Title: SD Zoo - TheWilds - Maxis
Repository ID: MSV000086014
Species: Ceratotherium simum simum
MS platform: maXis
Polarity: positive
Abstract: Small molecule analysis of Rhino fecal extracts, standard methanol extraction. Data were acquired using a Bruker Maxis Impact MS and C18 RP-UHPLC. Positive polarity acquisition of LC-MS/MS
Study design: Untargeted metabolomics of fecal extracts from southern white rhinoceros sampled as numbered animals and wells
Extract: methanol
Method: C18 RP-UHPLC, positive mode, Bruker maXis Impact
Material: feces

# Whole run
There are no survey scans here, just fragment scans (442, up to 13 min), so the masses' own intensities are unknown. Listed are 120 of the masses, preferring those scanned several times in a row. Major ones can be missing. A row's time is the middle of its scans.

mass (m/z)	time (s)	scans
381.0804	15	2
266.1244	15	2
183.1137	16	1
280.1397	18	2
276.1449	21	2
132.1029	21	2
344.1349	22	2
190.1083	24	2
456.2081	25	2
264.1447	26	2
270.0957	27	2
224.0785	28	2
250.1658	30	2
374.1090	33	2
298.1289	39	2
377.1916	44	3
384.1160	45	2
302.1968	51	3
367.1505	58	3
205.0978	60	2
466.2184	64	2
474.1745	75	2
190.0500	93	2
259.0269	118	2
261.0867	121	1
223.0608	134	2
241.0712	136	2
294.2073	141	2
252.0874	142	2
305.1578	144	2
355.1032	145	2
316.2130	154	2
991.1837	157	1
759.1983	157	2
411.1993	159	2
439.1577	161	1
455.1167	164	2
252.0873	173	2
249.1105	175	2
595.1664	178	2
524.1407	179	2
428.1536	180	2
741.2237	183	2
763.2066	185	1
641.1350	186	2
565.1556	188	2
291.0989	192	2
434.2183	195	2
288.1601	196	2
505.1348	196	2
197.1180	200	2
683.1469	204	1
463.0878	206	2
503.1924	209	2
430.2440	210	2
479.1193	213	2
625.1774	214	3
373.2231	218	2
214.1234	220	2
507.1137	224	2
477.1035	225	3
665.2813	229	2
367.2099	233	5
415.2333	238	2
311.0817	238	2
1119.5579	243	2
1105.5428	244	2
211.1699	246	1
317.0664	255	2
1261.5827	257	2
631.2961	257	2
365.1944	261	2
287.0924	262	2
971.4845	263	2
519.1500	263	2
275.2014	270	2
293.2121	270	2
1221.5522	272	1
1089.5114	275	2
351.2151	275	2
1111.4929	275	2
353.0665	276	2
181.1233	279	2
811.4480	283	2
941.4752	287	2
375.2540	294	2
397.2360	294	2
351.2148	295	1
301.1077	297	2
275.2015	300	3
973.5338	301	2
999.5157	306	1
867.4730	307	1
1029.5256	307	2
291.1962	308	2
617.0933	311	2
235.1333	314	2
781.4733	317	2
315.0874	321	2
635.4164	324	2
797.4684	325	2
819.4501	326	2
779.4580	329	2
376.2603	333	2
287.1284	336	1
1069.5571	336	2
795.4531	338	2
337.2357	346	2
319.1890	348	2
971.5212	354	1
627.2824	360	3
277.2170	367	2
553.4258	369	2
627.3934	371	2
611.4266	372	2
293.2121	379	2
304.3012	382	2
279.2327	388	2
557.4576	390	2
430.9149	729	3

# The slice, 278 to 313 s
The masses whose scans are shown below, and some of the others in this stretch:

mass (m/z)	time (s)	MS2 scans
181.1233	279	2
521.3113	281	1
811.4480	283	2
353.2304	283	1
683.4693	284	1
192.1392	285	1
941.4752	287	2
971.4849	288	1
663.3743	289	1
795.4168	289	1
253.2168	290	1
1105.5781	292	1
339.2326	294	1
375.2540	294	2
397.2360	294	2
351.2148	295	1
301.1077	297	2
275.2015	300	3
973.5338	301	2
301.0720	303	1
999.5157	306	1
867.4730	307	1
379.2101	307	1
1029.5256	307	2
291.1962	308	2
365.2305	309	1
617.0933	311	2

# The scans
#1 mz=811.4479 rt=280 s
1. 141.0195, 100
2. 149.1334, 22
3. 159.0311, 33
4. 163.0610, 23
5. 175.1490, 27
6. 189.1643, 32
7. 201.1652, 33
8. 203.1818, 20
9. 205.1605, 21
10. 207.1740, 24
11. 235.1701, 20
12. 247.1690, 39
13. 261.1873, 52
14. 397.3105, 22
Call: Likely formula C42H66O15 ([M+H]+, ion C42H67O15+).
Possible structures for C42H66O15 [M+H]+ (probability):
- Azukisaponin III, CC1(C(=O)O)CCC2(C)CCC3(C)C(=CCC4C5(C)CCC(OC6OC(C(=O)O)C(O)C(O)C6OC6OC(CO)C(O)C(O)C6O)C(C)(CO)C5CCC43C)C2C1 (7%)
- Spinasaponin B, CC1(C)CCC2(C(=O)O)CCC3(C)C(=CCC4C5(C)CCC(OC6OC(C(=O)O)C(O)C(OC7OC(CO)C(O)C(O)C7O)C6O)C(C)(CO)C5CCC43C)C2C1 (3%)
- none of these (90%)
Annotated peaks:
- m/z 141.0195 C6H5O4+
- m/z 149.1334 C11H17+
- m/z 163.0610 C6H11O5+
- m/z 175.1490 C13H19+
- m/z 189.1643 C14H21+
- m/z 201.1652 C15H21+
- m/z 203.1818 C15H23+
- m/z 205.1605 C14H21O+
- m/z 235.1701 C15H23O2+
- m/z 261.1873 C17H25O2+
- m/z 397.3105 C27H41O2+

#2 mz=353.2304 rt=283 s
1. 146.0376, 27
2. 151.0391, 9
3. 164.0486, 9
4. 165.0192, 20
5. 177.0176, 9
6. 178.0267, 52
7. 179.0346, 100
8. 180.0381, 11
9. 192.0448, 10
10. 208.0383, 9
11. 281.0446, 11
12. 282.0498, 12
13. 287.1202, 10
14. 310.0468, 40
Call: Best ion formula, uncertain: C18H34NaO5+. The call may need more than this one scan.

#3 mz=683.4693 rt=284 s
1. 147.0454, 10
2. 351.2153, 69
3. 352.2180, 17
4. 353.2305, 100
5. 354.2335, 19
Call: Best ion formula, uncertain: C36H68NaO10+.
Annotated peaks:
- m/z 147.0454 C9H7O2+
- m/z 351.2153 C18H32NaO5+

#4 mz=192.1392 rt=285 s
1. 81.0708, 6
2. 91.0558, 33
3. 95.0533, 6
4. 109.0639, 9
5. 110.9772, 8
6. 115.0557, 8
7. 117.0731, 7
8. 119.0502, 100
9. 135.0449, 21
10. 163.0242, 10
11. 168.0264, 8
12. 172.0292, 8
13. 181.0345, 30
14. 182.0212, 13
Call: The ion is C12H18NO+. A better scan would help confirm this.
Annotated peaks:
- m/z 81.0708 C6H9+ (loss of C6H9NO)
- m/z 115.0557 C9H7+
- m/z 119.0502 C8H7O+ (loss of C4H11N)

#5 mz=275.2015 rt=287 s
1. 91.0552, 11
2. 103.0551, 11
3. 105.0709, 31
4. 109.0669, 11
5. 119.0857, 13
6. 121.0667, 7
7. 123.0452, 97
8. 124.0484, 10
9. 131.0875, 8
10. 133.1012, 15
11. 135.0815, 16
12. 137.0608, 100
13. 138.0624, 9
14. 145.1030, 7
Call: The ion is C18H27O2+.
Annotated peaks:
- m/z 91.0552 C7H7+ (loss of C11H20O2)
- m/z 103.0551 C8H7+ (loss of C10H20O2)
- m/z 105.0709 C8H9+ (loss of C10H18O2)
- m/z 119.0857 C9H11+ (loss of C9H16O2)
- m/z 123.0452 C7H7O2+ (loss of C11H20)
- m/z 133.1012 C10H13+ (loss of C8H14O2)
- m/z 135.0815 C9H11O+ (loss of C9H16O)
- m/z 137.0608 C8H9O2+ (loss of C10H18)
- m/z 145.1030 C11H13+ (loss of C7H14O2)

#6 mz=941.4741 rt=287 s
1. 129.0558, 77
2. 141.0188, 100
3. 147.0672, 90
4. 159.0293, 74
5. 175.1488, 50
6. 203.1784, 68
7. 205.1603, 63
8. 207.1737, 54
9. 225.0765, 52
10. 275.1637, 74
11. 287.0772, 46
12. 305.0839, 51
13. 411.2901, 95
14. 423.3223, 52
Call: Best ion formula, uncertain: C47H73O19+.

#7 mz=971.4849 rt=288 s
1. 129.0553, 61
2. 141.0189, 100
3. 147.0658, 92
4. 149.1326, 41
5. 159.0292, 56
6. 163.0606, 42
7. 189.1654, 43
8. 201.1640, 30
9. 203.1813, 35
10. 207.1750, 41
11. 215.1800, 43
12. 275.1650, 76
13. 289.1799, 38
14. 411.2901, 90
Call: The ion is C48H75O20+.
Annotated peaks:
- m/z 129.0553 C6H9O3+
- m/z 141.0189 C6H5O4+
- m/z 147.0658 C6H11O4+
- m/z 149.1326 C11H17+
- m/z 159.0292 C6H7O5+
- m/z 163.0606 C6H11O5+
- m/z 189.1654 C14H21+
- m/z 201.1640 C15H21+
- m/z 203.1813 C15H23+
- m/z 207.1750 C14H23O+
- m/z 215.1800 C16H23+
- m/z 275.1650 C17H23O3+
- m/z 289.1799 C18H25O3+
- m/z 411.2901 C27H39O3+

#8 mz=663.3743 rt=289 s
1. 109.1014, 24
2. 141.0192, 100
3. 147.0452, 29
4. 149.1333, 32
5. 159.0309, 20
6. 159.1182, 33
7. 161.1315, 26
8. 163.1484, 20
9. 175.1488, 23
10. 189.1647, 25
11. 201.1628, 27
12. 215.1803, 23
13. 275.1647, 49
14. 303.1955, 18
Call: The ion is C36H55O11+.
Annotated peaks:
- m/z 109.1014 C8H13+
- m/z 141.0192 C6H5O4+
- m/z 147.0452 C9H7O2+
- m/z 149.1333 C11H17+
- m/z 159.1182 C12H15+
- m/z 163.1484 C12H19+
- m/z 175.1488 C13H19+
- m/z 189.1647 C14H21+
- m/z 215.1803 C16H23+
- m/z 275.1647 C17H23O3+
- m/z 303.1955 C19H27O3+

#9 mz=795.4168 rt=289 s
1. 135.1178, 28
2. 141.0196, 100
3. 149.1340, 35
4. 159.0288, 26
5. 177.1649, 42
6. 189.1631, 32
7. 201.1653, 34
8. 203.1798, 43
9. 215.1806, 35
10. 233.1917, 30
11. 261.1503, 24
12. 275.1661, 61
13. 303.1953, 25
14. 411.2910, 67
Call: Best ion formula, uncertain: C41H63O15+.
Possible structures for C41H62O15 [M+H]+ (probability):
- CC1C(OC2OC(C(=O)O)C(O)C(O)C2OC2OC(C(=O)O)C(O)C(O)C2O)CCC2(C)C1CCC1(C)C2CC=C2C3CC(C)(C(=O)O)CCC3(C)CCC21C (9%)
- Betavulgaroside IV, CC1(C)CCC2(C(=O)O)CCC3(C)C(=CCC4C5(C)CCC(OC6OC(C(=O)O)C(O)C(OC(OCC(=O)O)C(O)C(=O)O)C6O)C(C)(C)C5CCC43C)C2C1 (8%)
- C=C1CCC2(C(=O)OC3OC(CO)C(O)C(O)C3O)CCC3(C)C(=CCC4C5(C)CCC(OC6OC(C(=O)O)C(O)C(O)C6O)C(C)(CO)C5CCC43C)C2C1 (4%)
- none of these (79%)
Annotated peaks:
- m/z 135.1178 C10H15+
- m/z 141.0196 C6H5O4+
- m/z 149.1340 C11H17+
- m/z 159.0288 C6H7O5+
- m/z 177.1649 C13H21+
- m/z 201.1653 C15H21+
- m/z 203.1798 C15H23+
- m/z 215.1806 C16H23+
- m/z 233.1917 C16H25O+
- m/z 261.1503 C16H21O3+
- m/z 275.1661 C17H23O3+
- m/z 411.2910 C27H39O3+

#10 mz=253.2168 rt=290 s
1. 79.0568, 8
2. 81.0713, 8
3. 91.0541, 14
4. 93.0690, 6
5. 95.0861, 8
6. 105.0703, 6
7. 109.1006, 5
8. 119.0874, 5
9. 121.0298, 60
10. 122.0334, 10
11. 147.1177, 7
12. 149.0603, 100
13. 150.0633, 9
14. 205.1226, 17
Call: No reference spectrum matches. Formula: undetermined. Low-mass fragments fit 95.0861 C7H11+.

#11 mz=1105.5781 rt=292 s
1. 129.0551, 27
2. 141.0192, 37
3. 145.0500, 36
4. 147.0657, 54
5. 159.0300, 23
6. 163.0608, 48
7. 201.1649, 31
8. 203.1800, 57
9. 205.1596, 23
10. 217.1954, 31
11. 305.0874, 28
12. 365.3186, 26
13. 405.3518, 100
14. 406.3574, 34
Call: Likely formula C54H88O23 ([M+H]+, ion C54H89O23+). Class: Prenol lipids.
Possible structures for C54H88O23 [M+H]+ (probability):
- Primulasaponin, CC1OC(OC2C(OC3C(O)C(C(=O)O)OC(OC4CCC5(C)C(CCC6(C)C5CCC57OCC8(CCC(C)(C)CC85)C(O)CC67C)C4(C)C)C3OC3OC(CO)C(O)C(O)C3O)OC(CO)C(O)C2O)C(O)C(O)C1O (8%)
- CC1OC(OC2C(OC3C(OC4CCC5(C)C(CCC6(C)C5CCC57OCC8(CCC(C)(C)CC85)C(O)CC67C)C4(C)C)OC(C(=O)O)C(O)C3OC3OC(CO)C(O)C(O)C3O)OC(CO)C(O)C2O)C(O)C(O)C1O (3%)
- none of these (89%)
Annotated peaks:
- m/z 129.0551 C6H9O3+
- m/z 141.0192 C6H5O4+
- m/z 145.0500 C6H9O4+
- m/z 147.0657 C6H11O4+
- m/z 159.0300 C6H7O5+
- m/z 163.0608 C6H11O5+
- m/z 201.1649 C15H21+
- m/z 203.1800 C15H23+
- m/z 205.1596 C14H21O+
- m/z 217.1954 C16H25+
- m/z 305.0874 C12H17O9+
- m/z 405.3518 C30H45+

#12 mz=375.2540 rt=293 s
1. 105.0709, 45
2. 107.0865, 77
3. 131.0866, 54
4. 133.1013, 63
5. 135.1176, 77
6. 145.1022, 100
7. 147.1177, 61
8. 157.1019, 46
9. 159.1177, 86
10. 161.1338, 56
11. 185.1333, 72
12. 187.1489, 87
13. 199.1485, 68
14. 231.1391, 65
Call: Tentative: Digitoxigenin (C23H34O4, [M+H]+), CC12CCC(O)CC1CCC1C2CCC2(C)C(C3=CC(=O)OC3)CCC12O, or a close isomer.
Annotated peaks:
- m/z 105.0709 C8H9+
- m/z 107.0865 C8H11+
- m/z 131.0866 C10H11+
- m/z 133.1013 C10H13+
- m/z 135.1176 C10H15+
- m/z 145.1022 C11H13+
- m/z 147.1177 C11H15+
- m/z 157.1019 C12H13+
- m/z 159.1177 C12H15+
- m/z 161.1338 C12H17+
- m/z 185.1333 C14H17+ (loss of C9H18O4)
- m/z 187.1489 C14H19+ (loss of C9H16O4)
- m/z 199.1485 C15H19+ (loss of C8H16O4)
- m/z 231.1391 C15H19O2+ (loss of C8H16O2)

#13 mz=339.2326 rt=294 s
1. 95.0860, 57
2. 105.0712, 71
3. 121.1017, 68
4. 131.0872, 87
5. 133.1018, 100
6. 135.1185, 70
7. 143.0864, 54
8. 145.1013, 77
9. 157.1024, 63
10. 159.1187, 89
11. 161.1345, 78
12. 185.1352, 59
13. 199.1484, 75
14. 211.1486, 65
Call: The ion is C23H31O2+.
Annotated peaks:
- m/z 95.0860 C7H11+
- m/z 105.0712 C8H9+
- m/z 121.1017 C9H13+
- m/z 131.0872 C10H11+
- m/z 133.1018 C10H13+
- m/z 135.1185 C10H15+
- m/z 143.0864 C11H11+ (loss of C12H20O2)
- m/z 145.1013 C11H13+ (loss of C12H18O2)
- m/z 157.1024 C12H13+ (loss of C11H18O2)
- m/z 159.1187 C12H15+ (loss of C11H16O2)
- m/z 199.1484 C15H19+ (loss of C8H12O2)
- m/z 211.1486 C16H19+ (loss of C7H12O2)

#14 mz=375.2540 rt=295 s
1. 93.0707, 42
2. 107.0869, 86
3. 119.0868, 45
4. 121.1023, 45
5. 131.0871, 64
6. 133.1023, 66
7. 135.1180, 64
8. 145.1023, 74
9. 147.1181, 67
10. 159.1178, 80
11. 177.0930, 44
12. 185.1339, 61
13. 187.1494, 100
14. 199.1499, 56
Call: Tentative: Digitoxigenin (C23H34O4, [M+H]+), CC12CCC(O)CC1CCC1C2CCC2(C)C(C3=CC(=O)OC3)CCC12O, or a close isomer.
Annotated peaks:
- m/z 107.0869 C8H11+
- m/z 119.0868 C9H11+
- m/z 121.1023 C9H13+
- m/z 131.0871 C10H11+
- m/z 133.1023 C10H13+
- m/z 135.1180 C10H15+
- m/z 145.1023 C11H13+
- m/z 147.1181 C11H15+
- m/z 159.1178 C12H15+
- m/z 177.0930 C11H13O2+ (loss of C12H22O2)
- m/z 185.1339 C14H17+ (loss of C9H18O4)
- m/z 187.1494 C14H19+ (loss of C9H16O4)
- m/z 199.1499 C15H19+ (loss of C8H16O4)

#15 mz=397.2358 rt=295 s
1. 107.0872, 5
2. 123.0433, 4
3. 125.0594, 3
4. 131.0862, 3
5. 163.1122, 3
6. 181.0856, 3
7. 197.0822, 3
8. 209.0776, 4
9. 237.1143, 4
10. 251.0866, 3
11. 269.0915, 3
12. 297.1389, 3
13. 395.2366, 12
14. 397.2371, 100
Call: Comes out with scan 12, and together they fit one molecule, C23H34O4, as [M+H]+ there and [M+Na]+ here. The ion is then C23H34NaO4+.

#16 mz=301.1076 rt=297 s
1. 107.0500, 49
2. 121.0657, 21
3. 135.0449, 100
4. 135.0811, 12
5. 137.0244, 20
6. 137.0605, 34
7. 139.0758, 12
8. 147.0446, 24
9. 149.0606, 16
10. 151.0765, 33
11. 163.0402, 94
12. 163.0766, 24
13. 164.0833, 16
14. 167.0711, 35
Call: Likely formula C17H16O5 ([M+H]+, ion C17H17O5+). Class: Isoflavonoids.
Possible structures for C17H16O5 [M+H]+ (probability):
- COc1ccc(C2COc3cc(O)ccc3C2=O)c(OC)c1 (11%)
- none of these (89%)
Annotated peaks:
- m/z 107.0500 C7H7O+ (loss of C10H10O4)
- m/z 121.0657 C8H9O+ (loss of C9H8O4)
- m/z 135.0449 C8H7O2+ (loss of C9H10O3)
- m/z 135.0811 C9H11O+ (loss of C8H6O4)
- m/z 137.0244 C7H5O3+ (loss of C10H12O2)
- m/z 137.0605 C8H9O2+ (loss of C9H8O3)
- m/z 139.0758 C8H11O2+ (loss of C9H6O3)
- m/z 147.0446 C9H7O2+ (loss of C8H10O3)
- m/z 149.0606 C9H9O2+ (loss of C8H8O3)
- m/z 151.0765 C9H11O2+ (loss of C8H6O3)
- m/z 163.0402 C9H7O3+ (loss of C8H10O2)
- m/z 163.0766 C10H11O2+ (loss of C7H6O3)
- m/z 164.0833 C10H12O2+•
- m/z 167.0711 C9H11O3+ (loss of C8H6O2)

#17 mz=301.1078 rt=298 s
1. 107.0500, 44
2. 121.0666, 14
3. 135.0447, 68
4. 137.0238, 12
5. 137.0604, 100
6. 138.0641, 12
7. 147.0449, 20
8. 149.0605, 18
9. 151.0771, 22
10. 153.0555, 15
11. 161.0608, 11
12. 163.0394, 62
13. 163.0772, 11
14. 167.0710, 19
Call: Likely formula C17H16O5 ([M+H]+, ion C17H17O5+).
Possible structures for C17H16O5 [M+H]+ (probability):
- COc1ccc(C2COc3cc(O)ccc3C2=O)c(OC)c1 (10%)
- none of these (90%)
Annotated peaks:
- m/z 107.0500 C7H7O+ (loss of C10H10O4)
- m/z 135.0447 C8H7O2+ (loss of C9H10O3)
- m/z 137.0238 C7H5O3+ (loss of C10H12O2)
- m/z 137.0604 C8H9O2+ (loss of C9H8O3)
- m/z 147.0449 C9H7O2+ (loss of C8H10O3)
- m/z 149.0605 C9H9O2+ (loss of C8H8O3)
- m/z 151.0771 C9H11O2+ (loss of C8H6O3)
- m/z 153.0555 C8H9O3+ (loss of C9H8O2)
- m/z 161.0608 C10H9O2+ (loss of C7H8O3)
- m/z 163.0394 C9H7O3+ (loss of C8H10O2)
- m/z 163.0772 C10H11O2+ (loss of C7H6O3)
- m/z 167.0710 C9H11O3+ (loss of C8H6O2)

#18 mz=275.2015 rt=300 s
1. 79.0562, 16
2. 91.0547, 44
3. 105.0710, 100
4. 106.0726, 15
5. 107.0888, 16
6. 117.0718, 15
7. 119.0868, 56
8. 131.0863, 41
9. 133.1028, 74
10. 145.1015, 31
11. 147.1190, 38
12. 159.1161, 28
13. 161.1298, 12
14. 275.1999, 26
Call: The ion is C18H27O2+.
Annotated peaks:
- m/z 91.0547 C7H7+ (loss of C11H20O2)
- m/z 105.0710 C8H9+ (loss of C10H18O2)
- m/z 119.0868 C9H11+ (loss of C9H16O2)
- m/z 131.0863 C10H11+ (loss of C8H16O2)
- m/z 133.1028 C10H13+ (loss of C8H14O2)
- m/z 145.1015 C11H13+ (loss of C7H14O2)
- m/z 275.1999 C18H27O2+ precursor

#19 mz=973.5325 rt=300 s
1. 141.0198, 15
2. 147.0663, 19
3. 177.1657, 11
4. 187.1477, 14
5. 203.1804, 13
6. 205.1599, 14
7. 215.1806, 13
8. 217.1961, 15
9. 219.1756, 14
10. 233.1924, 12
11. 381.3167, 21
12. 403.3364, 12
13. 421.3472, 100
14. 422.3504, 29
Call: The ion is C49H81O19+.
Annotated peaks:
- m/z 141.0198 C6H5O4+
- m/z 147.0663 C6H11O4+
- m/z 177.1657 C13H21+
- m/z 203.1804 C15H23+
- m/z 205.1599 C14H21O+
- m/z 215.1806 C16H23+
- m/z 217.1961 C16H25+
- m/z 219.1756 C15H23O+
- m/z 233.1924 C16H25O+
- m/z 381.3167 C27H41O+
- m/z 403.3364 C30H43+
- m/z 421.3472 C30H45O+

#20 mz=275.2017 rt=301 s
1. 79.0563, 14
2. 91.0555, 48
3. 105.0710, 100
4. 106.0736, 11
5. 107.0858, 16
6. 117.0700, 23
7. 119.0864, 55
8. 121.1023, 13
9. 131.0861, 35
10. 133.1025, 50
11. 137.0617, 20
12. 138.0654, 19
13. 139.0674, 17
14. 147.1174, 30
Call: The ion is C18H27O2+.
Annotated peaks:
- m/z 91.0555 C7H7+ (loss of C11H20O2)
- m/z 105.0710 C8H9+ (loss of C10H18O2)
- m/z 107.0858 C8H11+ (loss of C10H16O2)
- m/z 117.0700 C9H9+ (loss of C9H18O2)
- m/z 119.0864 C9H11+ (loss of C9H16O2)
- m/z 121.1023 C9H13+ (loss of C9H14O2)
- m/z 131.0861 C10H11+ (loss of C8H16O2)
- m/z 133.1025 C10H13+ (loss of C8H14O2)
- m/z 147.1174 C11H15+ (loss of C7H12O2)

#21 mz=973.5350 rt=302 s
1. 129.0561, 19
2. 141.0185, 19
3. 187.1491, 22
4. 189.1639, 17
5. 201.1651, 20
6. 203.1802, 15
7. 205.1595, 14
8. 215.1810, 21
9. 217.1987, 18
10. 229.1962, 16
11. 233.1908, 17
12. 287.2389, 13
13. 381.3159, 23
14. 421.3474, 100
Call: The ion is C49H81O19+.
Annotated peaks:
- m/z 129.0561 C6H9O3+
- m/z 141.0185 C6H5O4+
- m/z 187.1491 C14H19+
- m/z 189.1639 C14H21+
- m/z 201.1651 C15H21+
- m/z 203.1802 C15H23+
- m/z 205.1595 C14H21O+
- m/z 215.1810 C16H23+
- m/z 229.1962 C17H25+
- m/z 233.1908 C16H25O+
- m/z 287.2389 C20H31O+
- m/z 381.3159 C27H41O+
- m/z 421.3474 C30H45O+

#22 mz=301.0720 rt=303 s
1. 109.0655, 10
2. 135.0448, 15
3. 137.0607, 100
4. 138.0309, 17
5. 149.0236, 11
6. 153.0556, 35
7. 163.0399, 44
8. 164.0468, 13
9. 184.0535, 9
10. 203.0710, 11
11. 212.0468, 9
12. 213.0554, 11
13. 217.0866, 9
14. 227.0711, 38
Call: The ion is C16H13O6+.
Annotated peaks:
- m/z 135.0448 C8H7O2+ (loss of C8H6O4)
- m/z 137.0607 C8H9O2+ (loss of C8H4O4)
- m/z 138.0309 C7H6O3+•
- m/z 149.0236 C8H5O3+ (loss of C8H8O3)
- m/z 153.0556 C8H9O3+ (loss of C8H4O3)
- m/z 163.0399 C9H7O3+ (loss of C7H6O3)
- m/z 164.0468 C9H8O3+•
- m/z 203.0710 C12H11O3+ (loss of C4H2O3)
- m/z 213.0554 C13H9O3+ (loss of C3H4O3)
- m/z 217.0866 C13H13O3+ (loss of C3O3)
- m/z 227.0711 C14H11O3+ (loss of C2H2O3)

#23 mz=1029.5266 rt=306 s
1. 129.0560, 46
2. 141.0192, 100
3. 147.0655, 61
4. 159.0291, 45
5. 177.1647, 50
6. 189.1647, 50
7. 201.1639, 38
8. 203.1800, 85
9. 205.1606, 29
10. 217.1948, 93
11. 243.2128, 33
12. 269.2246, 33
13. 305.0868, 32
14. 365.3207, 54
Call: [M+H]+ of C51H80O21; probably 3-(4'O-Malonyl)Rha(1-2)Gal(1-2)GluA-Soyasaponenol B( NMR), CC1OC(OC2C(OC3C(OC4CCC5(C)C(CCC6(C)C5CC=C5C7CC(C)(C)CC(O)C7(C)CCC56C)C4(C)CO)OC(C(=O)O)C(O)C3O)OC(CO)C(O)C2O)C(O)C(O)C1OC(=O)CC(=O)O or a near isomer.
Possible structures for C51H80O21 [M+H]+ (probability):
- 3-(4'O-Malonyl)Rha(1-2)Gal(1-2)GluA-Soyasaponenol B( NMR), CC1OC(OC2C(OC3C(OC4CCC5(C)C(CCC6(C)C5CC=C5C7CC(C)(C)CC(O)C7(C)CCC56C)C4(C)CO)OC(C(=O)O)C(O)C3O)OC(CO)C(O)C2O)C(O)C(O)C1OC(=O)CC(=O)O (24%)
- Pisumsaponin I, CC1OC(OC2C(OC3C(OC4CCC5(C)C(CCC6(C)C5CC=C5C7CC(C)(C)CC(OC(=O)CC(=O)O)C7(C)CCC56C)C4(C)CO)OC(C(=O)O)C(O)C3O)OC(CO)C(O)C2O)C(O)C(O)C1O (17%)
- none of these (59%)
Annotated peaks:
- m/z 129.0560 C6H9O3+
- m/z 141.0192 C6H5O4+
- m/z 147.0655 C6H11O4+
- m/z 159.0291 C6H7O5+
- m/z 177.1647 C13H21+
- m/z 189.1647 C14H21+
- m/z 201.1639 C15H21+
- m/z 203.1800 C15H23+
- m/z 205.1606 C14H21O+
- m/z 243.2128 C18H27+
- m/z 305.0868 C12H17O9+
- m/z 365.3207 C27H41+

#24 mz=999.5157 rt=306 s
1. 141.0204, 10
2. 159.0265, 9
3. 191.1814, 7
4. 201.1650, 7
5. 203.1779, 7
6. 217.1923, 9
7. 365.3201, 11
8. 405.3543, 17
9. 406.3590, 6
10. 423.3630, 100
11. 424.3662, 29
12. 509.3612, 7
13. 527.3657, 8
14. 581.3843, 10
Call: Likely formula C50H78O20 ([M+H]+, ion C50H79O20+). Class: Prenol lipids.
Annotated peaks:
- m/z 191.1814 C14H23+
- m/z 201.1650 C15H21+
- m/z 365.3201 C27H41+
- m/z 405.3543 C30H45+
- m/z 423.3630 C30H47O+
- m/z 581.3843 C36H53O6+

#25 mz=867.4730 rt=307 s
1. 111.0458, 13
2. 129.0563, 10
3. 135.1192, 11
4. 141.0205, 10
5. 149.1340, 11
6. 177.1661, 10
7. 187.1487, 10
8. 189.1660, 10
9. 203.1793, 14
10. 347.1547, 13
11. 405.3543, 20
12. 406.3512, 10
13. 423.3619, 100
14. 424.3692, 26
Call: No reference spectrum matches. Formula: undetermined. Low-mass fragments fit 149.1340 C11H17+, 129.0563 C6H9O3+.

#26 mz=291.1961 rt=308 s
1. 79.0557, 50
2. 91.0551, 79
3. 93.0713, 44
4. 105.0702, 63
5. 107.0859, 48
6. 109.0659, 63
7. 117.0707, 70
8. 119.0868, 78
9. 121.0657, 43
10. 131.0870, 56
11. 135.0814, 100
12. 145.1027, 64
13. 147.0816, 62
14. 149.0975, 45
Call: The ion is C18H27O3+.
Possible structures for C18H26O3 [M+H]+ (probability):
- CCC=CC=C1C(=O)C=CC1CCCCCCCC(=O)O (22%)
- none of these (78%)
Annotated peaks:
- m/z 91.0551 C7H7+
- m/z 93.0713 C7H9+ (loss of C11H18O3)
- m/z 105.0702 C8H9+ (loss of C10H18O3)
- m/z 107.0859 C8H11+ (loss of C10H16O3)
- m/z 109.0659 C7H9O+ (loss of C11H18O2)
- m/z 117.0707 C9H9+ (loss of C9H18O3)
- m/z 119.0868 C9H11+ (loss of C9H16O3)
- m/z 121.0657 C8H9O+ (loss of C10H18O2)
- m/z 131.0870 C10H11+ (loss of C8H16O3)
- m/z 135.0814 C9H11O+ (loss of C9H16O2)
- m/z 145.1027 C11H13+ (loss of C7H14O3)
- m/z 147.0816 C10H11O+ (loss of C8H16O2)
- m/z 149.0975 C10H13O+ (loss of C8H14O2)

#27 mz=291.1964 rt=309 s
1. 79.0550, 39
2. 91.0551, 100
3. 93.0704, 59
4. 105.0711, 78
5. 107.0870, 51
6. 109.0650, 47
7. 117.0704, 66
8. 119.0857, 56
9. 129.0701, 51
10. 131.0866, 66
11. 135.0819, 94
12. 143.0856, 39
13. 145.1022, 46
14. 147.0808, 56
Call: The ion is C18H27O3+.
Possible structures for C18H26O3 [M+H]+ (probability):
- CCC=CC=C1C(=O)C=CC1CCCCCCCC(=O)O (22%)
- none of these (78%)
Annotated peaks:
- m/z 79.0550 C6H7+
- m/z 91.0551 C7H7+
- m/z 93.0704 C7H9+ (loss of C11H18O3)
- m/z 105.0711 C8H9+ (loss of C10H18O3)
- m/z 107.0870 C8H11+ (loss of C10H16O3)
- m/z 109.0650 C7H9O+ (loss of C11H18O2)
- m/z 117.0704 C9H9+ (loss of C9H18O3)
- m/z 119.0857 C9H11+ (loss of C9H16O3)
- m/z 129.0701 C10H9+ (loss of C8H18O3)
- m/z 131.0866 C10H11+ (loss of C8H16O3)
- m/z 135.0819 C9H11O+ (loss of C9H16O2)
- m/z 143.0856 C11H11+ (loss of C7H16O3)
- m/z 145.1022 C11H13+ (loss of C7H14O3)
- m/z 147.0808 C10H11O+ (loss of C8H16O2)

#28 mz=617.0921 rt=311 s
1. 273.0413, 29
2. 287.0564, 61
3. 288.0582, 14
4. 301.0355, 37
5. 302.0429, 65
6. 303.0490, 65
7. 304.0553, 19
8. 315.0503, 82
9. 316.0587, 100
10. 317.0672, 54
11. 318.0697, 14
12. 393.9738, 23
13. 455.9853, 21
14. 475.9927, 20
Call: Likely formula C31H20O14 ([M+H]+, ion C31H21O14+).
Possible structures for C31H20O14 [M+H]+ (probability):
- O=c1c(O)c(-c2ccc(O)c(OCOc3cc(-c4oc5cc(O)cc(O)c5c(=O)c4O)ccc3O)c2)oc2cc(O)cc(O)c12 (18%)
- COc1cc(-c2oc3cc(O)cc(O)c3c(=O)c2O)ccc1OOc1ccc(-c2oc3cc(O)cc(O)c3c(=O)c2O)cc1O (in silico) (4%)
- none of these (78%)
Annotated peaks:
- m/z 273.0413 C14H9O6+
- m/z 287.0564 C15H11O6+
- m/z 301.0355 C15H9O7+
- m/z 302.0429 C15H10O7+•
- m/z 315.0503 C16H11O7+
- m/z 316.0587 C16H12O7+•
- m/z 317.0672 C16H13O7+

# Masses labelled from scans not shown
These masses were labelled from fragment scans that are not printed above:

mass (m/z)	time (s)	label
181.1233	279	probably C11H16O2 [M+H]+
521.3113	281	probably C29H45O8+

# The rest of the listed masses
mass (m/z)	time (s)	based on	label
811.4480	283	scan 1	probably C42H66O15 [M+H]+
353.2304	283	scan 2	tentatively C18H34NaO5+
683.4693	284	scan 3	tentatively C36H68NaO10+
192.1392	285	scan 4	probably C12H18NO+
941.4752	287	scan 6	tentatively C47H73O19+
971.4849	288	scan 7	C48H75O20+
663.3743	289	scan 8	C36H55O11+
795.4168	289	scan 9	tentatively C41H63O15+
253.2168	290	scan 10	no label
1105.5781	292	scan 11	probably C54H88O23 [M+H]+
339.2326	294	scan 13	C23H31O2+
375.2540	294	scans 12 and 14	tentatively Digitoxigenin or an isomer, C23H34O4 [M+H]+
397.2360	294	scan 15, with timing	probably [M+Na]+ of the molecule that gives 375.2540 (tentatively Digitoxigenin or an isomer)
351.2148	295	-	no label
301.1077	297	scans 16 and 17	probably C17H16O5 [M+H]+
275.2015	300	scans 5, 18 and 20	C18H27O2+
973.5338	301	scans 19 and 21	C49H81O19+
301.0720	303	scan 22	C16H13O6+
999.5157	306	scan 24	probably C50H78O20 [M+H]+
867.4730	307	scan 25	no label
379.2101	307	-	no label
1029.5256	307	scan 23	likely 3-(4'O-Malonyl)Rha(1-2)Gal(1-2)GluA-Soyasaponenol B( NMR) or an isomer, C51H80O21 [M+H]+
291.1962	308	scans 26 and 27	C18H27O3+
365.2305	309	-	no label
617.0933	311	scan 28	probably C31H20O14 [M+H]+

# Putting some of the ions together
- At 294 s, 2 masses probably come from one molecule, tentatively Digitoxigenin or an isomer (C23H34O4): 375.2540 [M+H]+ and 397.2360 [M+Na]+.